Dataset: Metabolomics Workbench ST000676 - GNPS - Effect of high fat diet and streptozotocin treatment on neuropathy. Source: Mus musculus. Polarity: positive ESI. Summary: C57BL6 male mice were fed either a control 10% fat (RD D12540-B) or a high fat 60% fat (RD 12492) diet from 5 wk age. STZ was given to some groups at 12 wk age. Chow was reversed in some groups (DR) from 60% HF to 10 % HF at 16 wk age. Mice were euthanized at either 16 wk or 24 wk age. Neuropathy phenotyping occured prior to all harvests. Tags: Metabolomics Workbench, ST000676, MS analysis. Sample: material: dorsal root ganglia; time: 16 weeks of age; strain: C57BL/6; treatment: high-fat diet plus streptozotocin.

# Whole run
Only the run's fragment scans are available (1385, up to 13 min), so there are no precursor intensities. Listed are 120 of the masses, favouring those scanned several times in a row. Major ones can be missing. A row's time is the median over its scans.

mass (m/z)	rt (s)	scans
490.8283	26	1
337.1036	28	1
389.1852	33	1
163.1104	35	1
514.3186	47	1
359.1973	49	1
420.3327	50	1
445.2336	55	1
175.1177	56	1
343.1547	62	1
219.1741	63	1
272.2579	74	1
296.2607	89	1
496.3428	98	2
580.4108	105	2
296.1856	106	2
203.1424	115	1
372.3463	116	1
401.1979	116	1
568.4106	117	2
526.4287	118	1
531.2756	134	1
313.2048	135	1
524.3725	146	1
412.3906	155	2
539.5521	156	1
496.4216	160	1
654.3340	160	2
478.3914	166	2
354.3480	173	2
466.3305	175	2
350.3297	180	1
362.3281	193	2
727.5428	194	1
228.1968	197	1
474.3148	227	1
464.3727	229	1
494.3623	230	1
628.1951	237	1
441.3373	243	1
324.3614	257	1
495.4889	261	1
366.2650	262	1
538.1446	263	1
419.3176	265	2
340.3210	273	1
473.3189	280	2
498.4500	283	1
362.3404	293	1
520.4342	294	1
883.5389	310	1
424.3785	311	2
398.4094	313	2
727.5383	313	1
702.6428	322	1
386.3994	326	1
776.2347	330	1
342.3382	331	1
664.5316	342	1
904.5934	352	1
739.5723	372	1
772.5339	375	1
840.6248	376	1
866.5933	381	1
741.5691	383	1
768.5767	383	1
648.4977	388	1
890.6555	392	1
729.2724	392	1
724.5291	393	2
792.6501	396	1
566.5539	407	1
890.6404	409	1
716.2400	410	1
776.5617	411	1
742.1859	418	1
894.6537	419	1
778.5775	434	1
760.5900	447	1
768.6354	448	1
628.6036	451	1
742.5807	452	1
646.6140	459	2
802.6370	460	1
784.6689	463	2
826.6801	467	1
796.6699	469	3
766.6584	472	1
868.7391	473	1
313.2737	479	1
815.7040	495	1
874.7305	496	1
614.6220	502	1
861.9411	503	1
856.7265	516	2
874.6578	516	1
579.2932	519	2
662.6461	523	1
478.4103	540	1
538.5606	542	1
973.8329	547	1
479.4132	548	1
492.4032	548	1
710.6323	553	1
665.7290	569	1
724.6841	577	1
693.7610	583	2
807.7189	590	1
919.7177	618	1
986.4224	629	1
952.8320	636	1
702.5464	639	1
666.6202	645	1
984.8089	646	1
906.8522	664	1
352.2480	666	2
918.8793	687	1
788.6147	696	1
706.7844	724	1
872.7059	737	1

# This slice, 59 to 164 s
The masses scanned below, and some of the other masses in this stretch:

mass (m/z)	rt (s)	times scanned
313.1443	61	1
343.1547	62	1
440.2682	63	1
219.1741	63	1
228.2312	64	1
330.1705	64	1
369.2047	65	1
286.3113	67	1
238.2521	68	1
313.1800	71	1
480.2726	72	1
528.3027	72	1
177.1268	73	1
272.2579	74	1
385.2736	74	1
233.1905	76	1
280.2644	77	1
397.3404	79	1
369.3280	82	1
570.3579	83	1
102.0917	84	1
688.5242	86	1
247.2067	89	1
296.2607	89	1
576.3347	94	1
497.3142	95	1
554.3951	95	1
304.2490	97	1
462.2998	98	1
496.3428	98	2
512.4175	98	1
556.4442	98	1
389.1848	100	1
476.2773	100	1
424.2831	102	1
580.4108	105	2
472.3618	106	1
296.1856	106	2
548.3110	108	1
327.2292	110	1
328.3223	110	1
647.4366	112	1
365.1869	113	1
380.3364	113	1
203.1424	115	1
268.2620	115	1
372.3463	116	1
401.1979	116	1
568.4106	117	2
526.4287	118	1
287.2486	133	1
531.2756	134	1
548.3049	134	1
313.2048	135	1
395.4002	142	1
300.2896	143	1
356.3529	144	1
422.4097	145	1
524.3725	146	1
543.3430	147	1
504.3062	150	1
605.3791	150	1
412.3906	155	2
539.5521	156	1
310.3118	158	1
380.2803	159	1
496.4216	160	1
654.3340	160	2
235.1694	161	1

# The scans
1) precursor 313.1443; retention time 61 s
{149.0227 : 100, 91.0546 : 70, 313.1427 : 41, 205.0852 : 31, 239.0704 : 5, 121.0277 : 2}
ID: Composition C19H21O4+; not identified further. (p = 1.00).
Peak assignments: 91.0546 = C7H7+; 149.0227 = C8H5O3+ (C11H16O lost); 205.0852 = C12H13O3+ (C7H8O lost); 239.0704 = C15H11O3+ (C4H10O lost); 313.1427 = C19H21O4+ precursor

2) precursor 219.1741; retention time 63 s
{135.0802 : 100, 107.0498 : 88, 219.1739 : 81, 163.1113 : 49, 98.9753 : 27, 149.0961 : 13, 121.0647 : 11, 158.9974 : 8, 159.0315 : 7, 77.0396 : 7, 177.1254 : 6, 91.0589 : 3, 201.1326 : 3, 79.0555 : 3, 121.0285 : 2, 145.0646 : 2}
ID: Composition C15H23O+; not identified further. (p = 0.99).
Peak assignments: 107.0498 = C7H7O+ (C8H16 lost); 121.0647 = C8H9O+ (C7H14 lost); 135.0802 = C9H11O+ (C6H12 lost); 149.0961 = C10H13O+ (C5H10 lost); 163.1113 = C11H15O+ (C4H8 lost); 219.1739 = C15H23O+ precursor

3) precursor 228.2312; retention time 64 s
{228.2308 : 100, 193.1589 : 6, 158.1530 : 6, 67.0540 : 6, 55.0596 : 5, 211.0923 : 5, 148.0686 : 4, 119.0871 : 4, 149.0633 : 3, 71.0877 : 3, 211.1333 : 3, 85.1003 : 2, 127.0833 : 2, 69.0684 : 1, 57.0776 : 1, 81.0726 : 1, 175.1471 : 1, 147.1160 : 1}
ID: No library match. No formula scored well. Small ions: 85.1003 C6H13+.

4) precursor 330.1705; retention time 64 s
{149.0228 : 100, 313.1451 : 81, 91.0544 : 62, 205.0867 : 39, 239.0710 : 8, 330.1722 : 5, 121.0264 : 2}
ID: [M+NH4]+ of C19H20O4: Benzyl butyl phthalate, CCCCOC(=O)c1ccccc1C(=O)OCc1ccccc1, or an isomer much like it. (p = 0.99).
Peak assignments: 91.0544 = C7H7+; 149.0228 = C8H5O3+ (C11H19NO lost); 205.0867 = C12H13O3+ (C7H11NO lost); 330.1722 = C19H24NO4+ precursor

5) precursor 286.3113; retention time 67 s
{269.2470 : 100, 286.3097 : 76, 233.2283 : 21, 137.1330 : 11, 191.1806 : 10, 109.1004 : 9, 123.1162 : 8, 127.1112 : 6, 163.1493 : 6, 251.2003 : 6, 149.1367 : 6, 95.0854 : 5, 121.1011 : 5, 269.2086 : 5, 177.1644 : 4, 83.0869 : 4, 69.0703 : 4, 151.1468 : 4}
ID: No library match. No formula scored well.

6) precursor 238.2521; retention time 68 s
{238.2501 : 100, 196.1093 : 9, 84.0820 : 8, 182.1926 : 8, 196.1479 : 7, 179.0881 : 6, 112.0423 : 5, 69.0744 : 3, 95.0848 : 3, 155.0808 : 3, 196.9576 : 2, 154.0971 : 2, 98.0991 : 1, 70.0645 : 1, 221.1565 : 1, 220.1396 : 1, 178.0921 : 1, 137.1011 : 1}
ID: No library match. No formula scored well. Small ions: 95.0848 C7H11+, 70.0645 C4H8N+.

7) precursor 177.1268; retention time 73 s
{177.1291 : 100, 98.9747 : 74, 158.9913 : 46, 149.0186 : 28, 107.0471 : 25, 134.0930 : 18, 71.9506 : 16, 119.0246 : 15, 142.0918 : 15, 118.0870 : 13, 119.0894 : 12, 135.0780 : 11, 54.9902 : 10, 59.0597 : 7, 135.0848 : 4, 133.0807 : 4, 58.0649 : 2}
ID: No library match. No formula scored well.

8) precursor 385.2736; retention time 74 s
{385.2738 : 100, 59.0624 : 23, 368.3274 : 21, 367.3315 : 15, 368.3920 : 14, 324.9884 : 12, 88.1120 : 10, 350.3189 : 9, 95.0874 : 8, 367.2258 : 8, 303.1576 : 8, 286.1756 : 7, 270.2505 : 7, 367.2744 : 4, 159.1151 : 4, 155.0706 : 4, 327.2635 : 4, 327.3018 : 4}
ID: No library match. No formula scored well. Small ions: 155.0706 C8H11O3+, 88.1120 C5H14N+.

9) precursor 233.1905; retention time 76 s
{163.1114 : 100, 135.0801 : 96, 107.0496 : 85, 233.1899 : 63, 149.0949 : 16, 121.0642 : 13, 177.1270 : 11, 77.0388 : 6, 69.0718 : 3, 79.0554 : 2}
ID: Composition C16H25O+; not identified further. (p = 1.00).
Peak assignments: 77.0388 = C6H5+ (C10H20O lost); 107.0496 = C7H7O+ (C9H18 lost); 121.0642 = C8H9O+ (C8H16 lost); 135.0801 = C9H11O+ (C7H14 lost); 163.1114 = C11H15O+ (C5H10 lost); 177.1270 = C12H17O+ (C4H8 lost); 233.1899 = C16H25O+ precursor

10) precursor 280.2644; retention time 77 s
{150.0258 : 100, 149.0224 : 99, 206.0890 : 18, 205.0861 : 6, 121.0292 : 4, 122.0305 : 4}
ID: Composition C18H34NO+; not identified further. Another ion of the same compound would help confirm this. Some main peaks are unassigned, so the spectrum may be mixed.

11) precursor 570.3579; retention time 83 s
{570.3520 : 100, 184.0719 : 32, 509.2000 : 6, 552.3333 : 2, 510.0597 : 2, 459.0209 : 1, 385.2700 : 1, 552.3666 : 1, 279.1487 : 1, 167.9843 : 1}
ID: Composition C30H53NO7P+; not identified further. (p = 0.95).
Peak assignments: 385.2700 = C18H42O6P+ (C12H11NO lost); 570.3520 = C30H53NO7P+ precursor

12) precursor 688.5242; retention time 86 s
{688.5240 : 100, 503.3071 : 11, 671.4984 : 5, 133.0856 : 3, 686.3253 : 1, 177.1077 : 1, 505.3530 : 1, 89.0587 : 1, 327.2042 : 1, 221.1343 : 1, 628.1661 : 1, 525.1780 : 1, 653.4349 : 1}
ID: Ion C34H74NO12+, likely [M+NH4]+ of C34H70O12; structure open. This scan alone may not settle the call. (p = 0.88).
Peak assignments: 89.0587 = C4H9O2+; 133.0856 = C6H13O3+; 503.3071 = C22H47O12+ (C12H27N lost); 688.5240 = C34H74NO12+ precursor
Ranked candidates for C34H70O12 [M+NH4]+: CCCCCCCCCCCCOCCOCCOCCOCCOCCOCCOCCOCCOCCOCCOCCO, p=0.23; something else, p=0.77

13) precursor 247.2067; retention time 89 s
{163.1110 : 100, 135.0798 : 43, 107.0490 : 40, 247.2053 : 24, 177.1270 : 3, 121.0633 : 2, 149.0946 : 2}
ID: Ion formula probably C17H27O+. (p = 0.64).
Peak assignments: 107.0490 = C7H7O+ (C10H20 lost); 135.0798 = C9H11O+ (C8H16 lost); 163.1110 = C11H15O+ (C6H12 lost); 247.2053 = C17H27O+ precursor

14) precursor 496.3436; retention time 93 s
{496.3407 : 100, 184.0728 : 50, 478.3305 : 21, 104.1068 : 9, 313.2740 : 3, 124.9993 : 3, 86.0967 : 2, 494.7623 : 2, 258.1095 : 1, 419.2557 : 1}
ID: lysophosphatidylcholine; LPC 16:0; C24H50NO7P; [M+H]+.
Peak assignments: 104.1068 = C5H14NO+; 124.9993 = C2H6O4P+; 184.0728 = C5H15NO4P+; 313.2740 = C19H37O3+ (C5H14NO4P lost); 478.3305 = C24H49NO6P+ (H2O lost); 496.3407 = C24H51NO7P+ precursor

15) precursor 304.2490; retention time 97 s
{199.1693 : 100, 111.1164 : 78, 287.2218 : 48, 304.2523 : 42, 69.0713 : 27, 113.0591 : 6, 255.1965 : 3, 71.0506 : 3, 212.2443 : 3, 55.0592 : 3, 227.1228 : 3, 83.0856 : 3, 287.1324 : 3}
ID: Composition C16H34NO4+; not identified further. (p = 1.00).
Peak assignments: 111.1164 = C8H15+ (C8H19NO4 lost); 113.0591 = C6H9O2+; 199.1693 = C12H23O2+ (C4H11NO2 lost); 287.2218 = C16H31O4+ (NH3 lost)

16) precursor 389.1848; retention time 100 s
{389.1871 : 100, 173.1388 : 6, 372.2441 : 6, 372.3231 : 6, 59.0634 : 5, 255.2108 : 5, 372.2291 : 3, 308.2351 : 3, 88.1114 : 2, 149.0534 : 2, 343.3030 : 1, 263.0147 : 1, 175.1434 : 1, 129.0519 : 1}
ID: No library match. No formula scored well. Small ions: 173.1388 C7H17N4O+, 88.1114 C5H14N+.

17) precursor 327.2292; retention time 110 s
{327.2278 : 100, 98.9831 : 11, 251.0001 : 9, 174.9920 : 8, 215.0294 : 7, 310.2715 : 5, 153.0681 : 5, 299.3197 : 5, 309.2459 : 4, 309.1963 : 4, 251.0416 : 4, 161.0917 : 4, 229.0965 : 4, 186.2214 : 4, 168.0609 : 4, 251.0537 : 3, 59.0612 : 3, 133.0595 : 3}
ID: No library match. No formula scored well. Small ions: 161.0917 C6H13N2O3+, 59.0612 C2H7N2+.

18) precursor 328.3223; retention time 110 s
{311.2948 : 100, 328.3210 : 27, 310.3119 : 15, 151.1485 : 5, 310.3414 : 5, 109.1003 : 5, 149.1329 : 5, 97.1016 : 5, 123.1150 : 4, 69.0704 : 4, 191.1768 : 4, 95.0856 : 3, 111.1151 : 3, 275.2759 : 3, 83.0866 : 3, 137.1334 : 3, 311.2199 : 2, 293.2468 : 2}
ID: Composition C20H42NO2+; not identified further. (p = 1.00).
Peak assignments: 69.0704 = C5H9+; 97.1016 = C7H13+; 109.1003 = C8H13+; 149.1329 = C11H17+; 151.1485 = C11H19+; 310.3119 = C20H40NO+ (H2O lost); 311.2948 = C20H39O2+ (NH3 lost); 328.3210 = C20H42NO2+ precursor

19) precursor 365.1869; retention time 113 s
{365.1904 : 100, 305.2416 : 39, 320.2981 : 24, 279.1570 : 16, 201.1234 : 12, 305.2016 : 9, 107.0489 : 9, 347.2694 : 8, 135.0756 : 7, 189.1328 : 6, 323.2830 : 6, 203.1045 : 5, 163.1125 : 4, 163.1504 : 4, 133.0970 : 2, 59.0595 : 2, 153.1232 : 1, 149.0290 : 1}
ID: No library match. No formula scored well. Small ions: 163.1125 C11H15O+, 133.0970 C5H13N2O2+.

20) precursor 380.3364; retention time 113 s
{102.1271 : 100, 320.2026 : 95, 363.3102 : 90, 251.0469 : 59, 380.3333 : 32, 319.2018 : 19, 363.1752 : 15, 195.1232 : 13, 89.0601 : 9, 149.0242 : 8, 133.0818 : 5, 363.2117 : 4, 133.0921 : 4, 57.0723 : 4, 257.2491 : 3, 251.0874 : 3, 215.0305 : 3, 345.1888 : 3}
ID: Composition C20H46NO5+; not identified further. (p = 0.99). Likely class: Organooxygen compounds.
Peak assignments: 195.1232 = C8H19O5+ (C12H27N lost); 363.3102 = C20H43O5+ (NH3 lost); 380.3333 = C20H46NO5+ precursor

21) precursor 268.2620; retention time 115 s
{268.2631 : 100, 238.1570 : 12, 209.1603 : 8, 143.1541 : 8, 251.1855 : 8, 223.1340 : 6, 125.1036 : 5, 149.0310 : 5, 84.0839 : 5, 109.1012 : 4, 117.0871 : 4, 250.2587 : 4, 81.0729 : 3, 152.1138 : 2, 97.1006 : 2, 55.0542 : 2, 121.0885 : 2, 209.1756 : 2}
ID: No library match. No formula scored well. Small ions: 109.1012 C8H13+, 97.1006 C7H13+, 55.0542 C4H7+.

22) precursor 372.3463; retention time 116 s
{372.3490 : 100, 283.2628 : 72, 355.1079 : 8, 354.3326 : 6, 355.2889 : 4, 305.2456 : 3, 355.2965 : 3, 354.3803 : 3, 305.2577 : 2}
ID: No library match. Candidate ion formulas, none certain: C22H46NO3+ 0.67. If right, neutral C22H45NO3, [M+H]+.

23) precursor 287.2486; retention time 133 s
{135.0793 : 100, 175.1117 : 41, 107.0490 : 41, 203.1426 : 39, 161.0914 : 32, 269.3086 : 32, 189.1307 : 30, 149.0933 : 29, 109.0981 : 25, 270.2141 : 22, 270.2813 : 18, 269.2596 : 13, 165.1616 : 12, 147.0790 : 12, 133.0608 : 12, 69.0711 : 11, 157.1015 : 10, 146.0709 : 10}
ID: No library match. No formula scored well. Small ions: 157.1015 C12H13+.

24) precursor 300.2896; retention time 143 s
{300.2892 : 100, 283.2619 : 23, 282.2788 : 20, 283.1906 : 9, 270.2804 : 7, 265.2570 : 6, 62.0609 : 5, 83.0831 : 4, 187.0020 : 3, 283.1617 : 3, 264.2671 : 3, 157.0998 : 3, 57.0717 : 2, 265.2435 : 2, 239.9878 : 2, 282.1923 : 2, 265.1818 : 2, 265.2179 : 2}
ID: Composition C18H38NO2+; not identified further. (p = 1.00).
Peak assignments: 62.0609 = C2H8NO+; 264.2671 = C18H34N+ (2 H2O lost); 270.2804 = C17H36NO+ (CH2O lost); 282.2788 = C18H36NO+ (H2O lost); 283.2619 = C18H35O2+ (NH3 lost); 300.2892 = C18H38NO2+ precursor

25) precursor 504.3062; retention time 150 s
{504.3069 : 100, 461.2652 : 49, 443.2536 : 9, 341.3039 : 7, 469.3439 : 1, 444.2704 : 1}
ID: Lipid LPE 18:0 (C23H48NO7P, [M+Na]+), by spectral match.
Peak assignments: 341.3039 = C21H41O3+ (C2H7NNaO4P lost); 443.2536 = C21H41NaO6P+ (C2H7NO lost); 461.2652 = C21H43NaO7P+ (C2H5N lost); 504.3069 = C23H48NNaO7P+ precursor

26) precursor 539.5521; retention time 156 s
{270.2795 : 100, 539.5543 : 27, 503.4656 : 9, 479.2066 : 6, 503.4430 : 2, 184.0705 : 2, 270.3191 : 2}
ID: The ion at 270.2795 would be the monomer if this is a proton-bound dimer. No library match. Candidate ion formulas, none certain: C34H71N2O2+ 0.71. If right, neutral C34H70N2O2, [M+H]+.

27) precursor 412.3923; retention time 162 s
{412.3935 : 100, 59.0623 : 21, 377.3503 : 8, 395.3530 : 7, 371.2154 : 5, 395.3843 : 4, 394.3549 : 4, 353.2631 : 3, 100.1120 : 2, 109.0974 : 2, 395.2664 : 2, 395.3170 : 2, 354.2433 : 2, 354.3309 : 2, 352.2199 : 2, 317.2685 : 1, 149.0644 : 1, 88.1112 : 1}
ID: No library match. No formula scored well. Small ions: 100.1120 C6H14N+, 88.1112 C5H14N+.

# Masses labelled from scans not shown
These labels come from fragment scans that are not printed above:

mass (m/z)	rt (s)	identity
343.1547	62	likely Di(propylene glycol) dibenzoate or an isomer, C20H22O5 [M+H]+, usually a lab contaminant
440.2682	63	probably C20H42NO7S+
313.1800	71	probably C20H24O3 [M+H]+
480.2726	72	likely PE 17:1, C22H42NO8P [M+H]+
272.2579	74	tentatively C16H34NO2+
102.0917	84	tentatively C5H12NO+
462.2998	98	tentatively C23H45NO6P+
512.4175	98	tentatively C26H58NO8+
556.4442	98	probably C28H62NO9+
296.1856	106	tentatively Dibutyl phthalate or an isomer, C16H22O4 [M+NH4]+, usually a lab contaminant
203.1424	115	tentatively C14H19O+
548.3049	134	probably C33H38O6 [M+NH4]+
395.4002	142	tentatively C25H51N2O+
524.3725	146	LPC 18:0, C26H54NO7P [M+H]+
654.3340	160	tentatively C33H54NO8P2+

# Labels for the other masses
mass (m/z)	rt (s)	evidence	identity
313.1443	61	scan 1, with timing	probably [M+H]+ of the molecule that gives 330.1705 (Benzyl butyl phthalate or an isomer), usually a lab contaminant
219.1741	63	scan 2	C15H23O+
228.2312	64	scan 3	unlabelled
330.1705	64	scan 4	Benzyl butyl phthalate or an isomer, C19H20O4 [M+NH4]+, usually a lab contaminant
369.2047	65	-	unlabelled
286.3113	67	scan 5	unlabelled
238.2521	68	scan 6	unlabelled
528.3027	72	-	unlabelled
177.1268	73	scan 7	unlabelled
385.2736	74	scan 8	unlabelled
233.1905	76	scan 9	C16H25O+
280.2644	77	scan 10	probably C18H34NO+ (the spectrum may be mixed)
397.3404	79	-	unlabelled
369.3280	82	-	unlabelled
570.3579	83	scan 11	C30H53NO7P+
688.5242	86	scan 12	probably C34H70O12 [M+NH4]+
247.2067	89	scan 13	tentatively C17H27O+
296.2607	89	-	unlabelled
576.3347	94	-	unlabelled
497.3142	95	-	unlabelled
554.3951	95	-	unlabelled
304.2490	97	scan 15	C16H34NO4+
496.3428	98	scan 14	LPC 16:0, C24H50NO7P [M+H]+
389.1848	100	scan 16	unlabelled
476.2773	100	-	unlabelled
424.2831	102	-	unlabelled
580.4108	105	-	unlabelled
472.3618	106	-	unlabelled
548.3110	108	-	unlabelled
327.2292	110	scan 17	unlabelled
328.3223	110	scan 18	C20H42NO2+
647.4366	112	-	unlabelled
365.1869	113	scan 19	unlabelled
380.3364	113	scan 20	C20H46NO5+
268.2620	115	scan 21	unlabelled
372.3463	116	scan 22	unlabelled
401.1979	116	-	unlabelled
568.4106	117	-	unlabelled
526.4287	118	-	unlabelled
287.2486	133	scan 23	unlabelled
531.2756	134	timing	probably [M+H]+ of the molecule that gives 548.3049 (C33H38O6)
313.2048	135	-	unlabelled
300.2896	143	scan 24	C18H38NO2+
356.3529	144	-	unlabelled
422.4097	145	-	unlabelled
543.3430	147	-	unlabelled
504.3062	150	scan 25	putatively LPE 18:0, C23H48NO7P [M+Na]+
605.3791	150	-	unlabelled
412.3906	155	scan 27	unlabelled
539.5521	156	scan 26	unlabelled
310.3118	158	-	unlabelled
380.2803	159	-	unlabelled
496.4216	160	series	probably an ethoxylated polymer, one of a series 44.026 Da apart in neutral mass
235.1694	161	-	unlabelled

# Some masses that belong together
- At 64 s, 2 masses probably come from one molecule, Benzyl butyl phthalate or an isomer (C19H20O4), usually a lab contaminant: 330.1705 [M+NH4]+ and 313.1443 [M+H]+.
- At 134 s, 2 masses probably come from one molecule, C33H38O6: 548.3049 [M+NH4]+ and 531.2756 [M+H]+.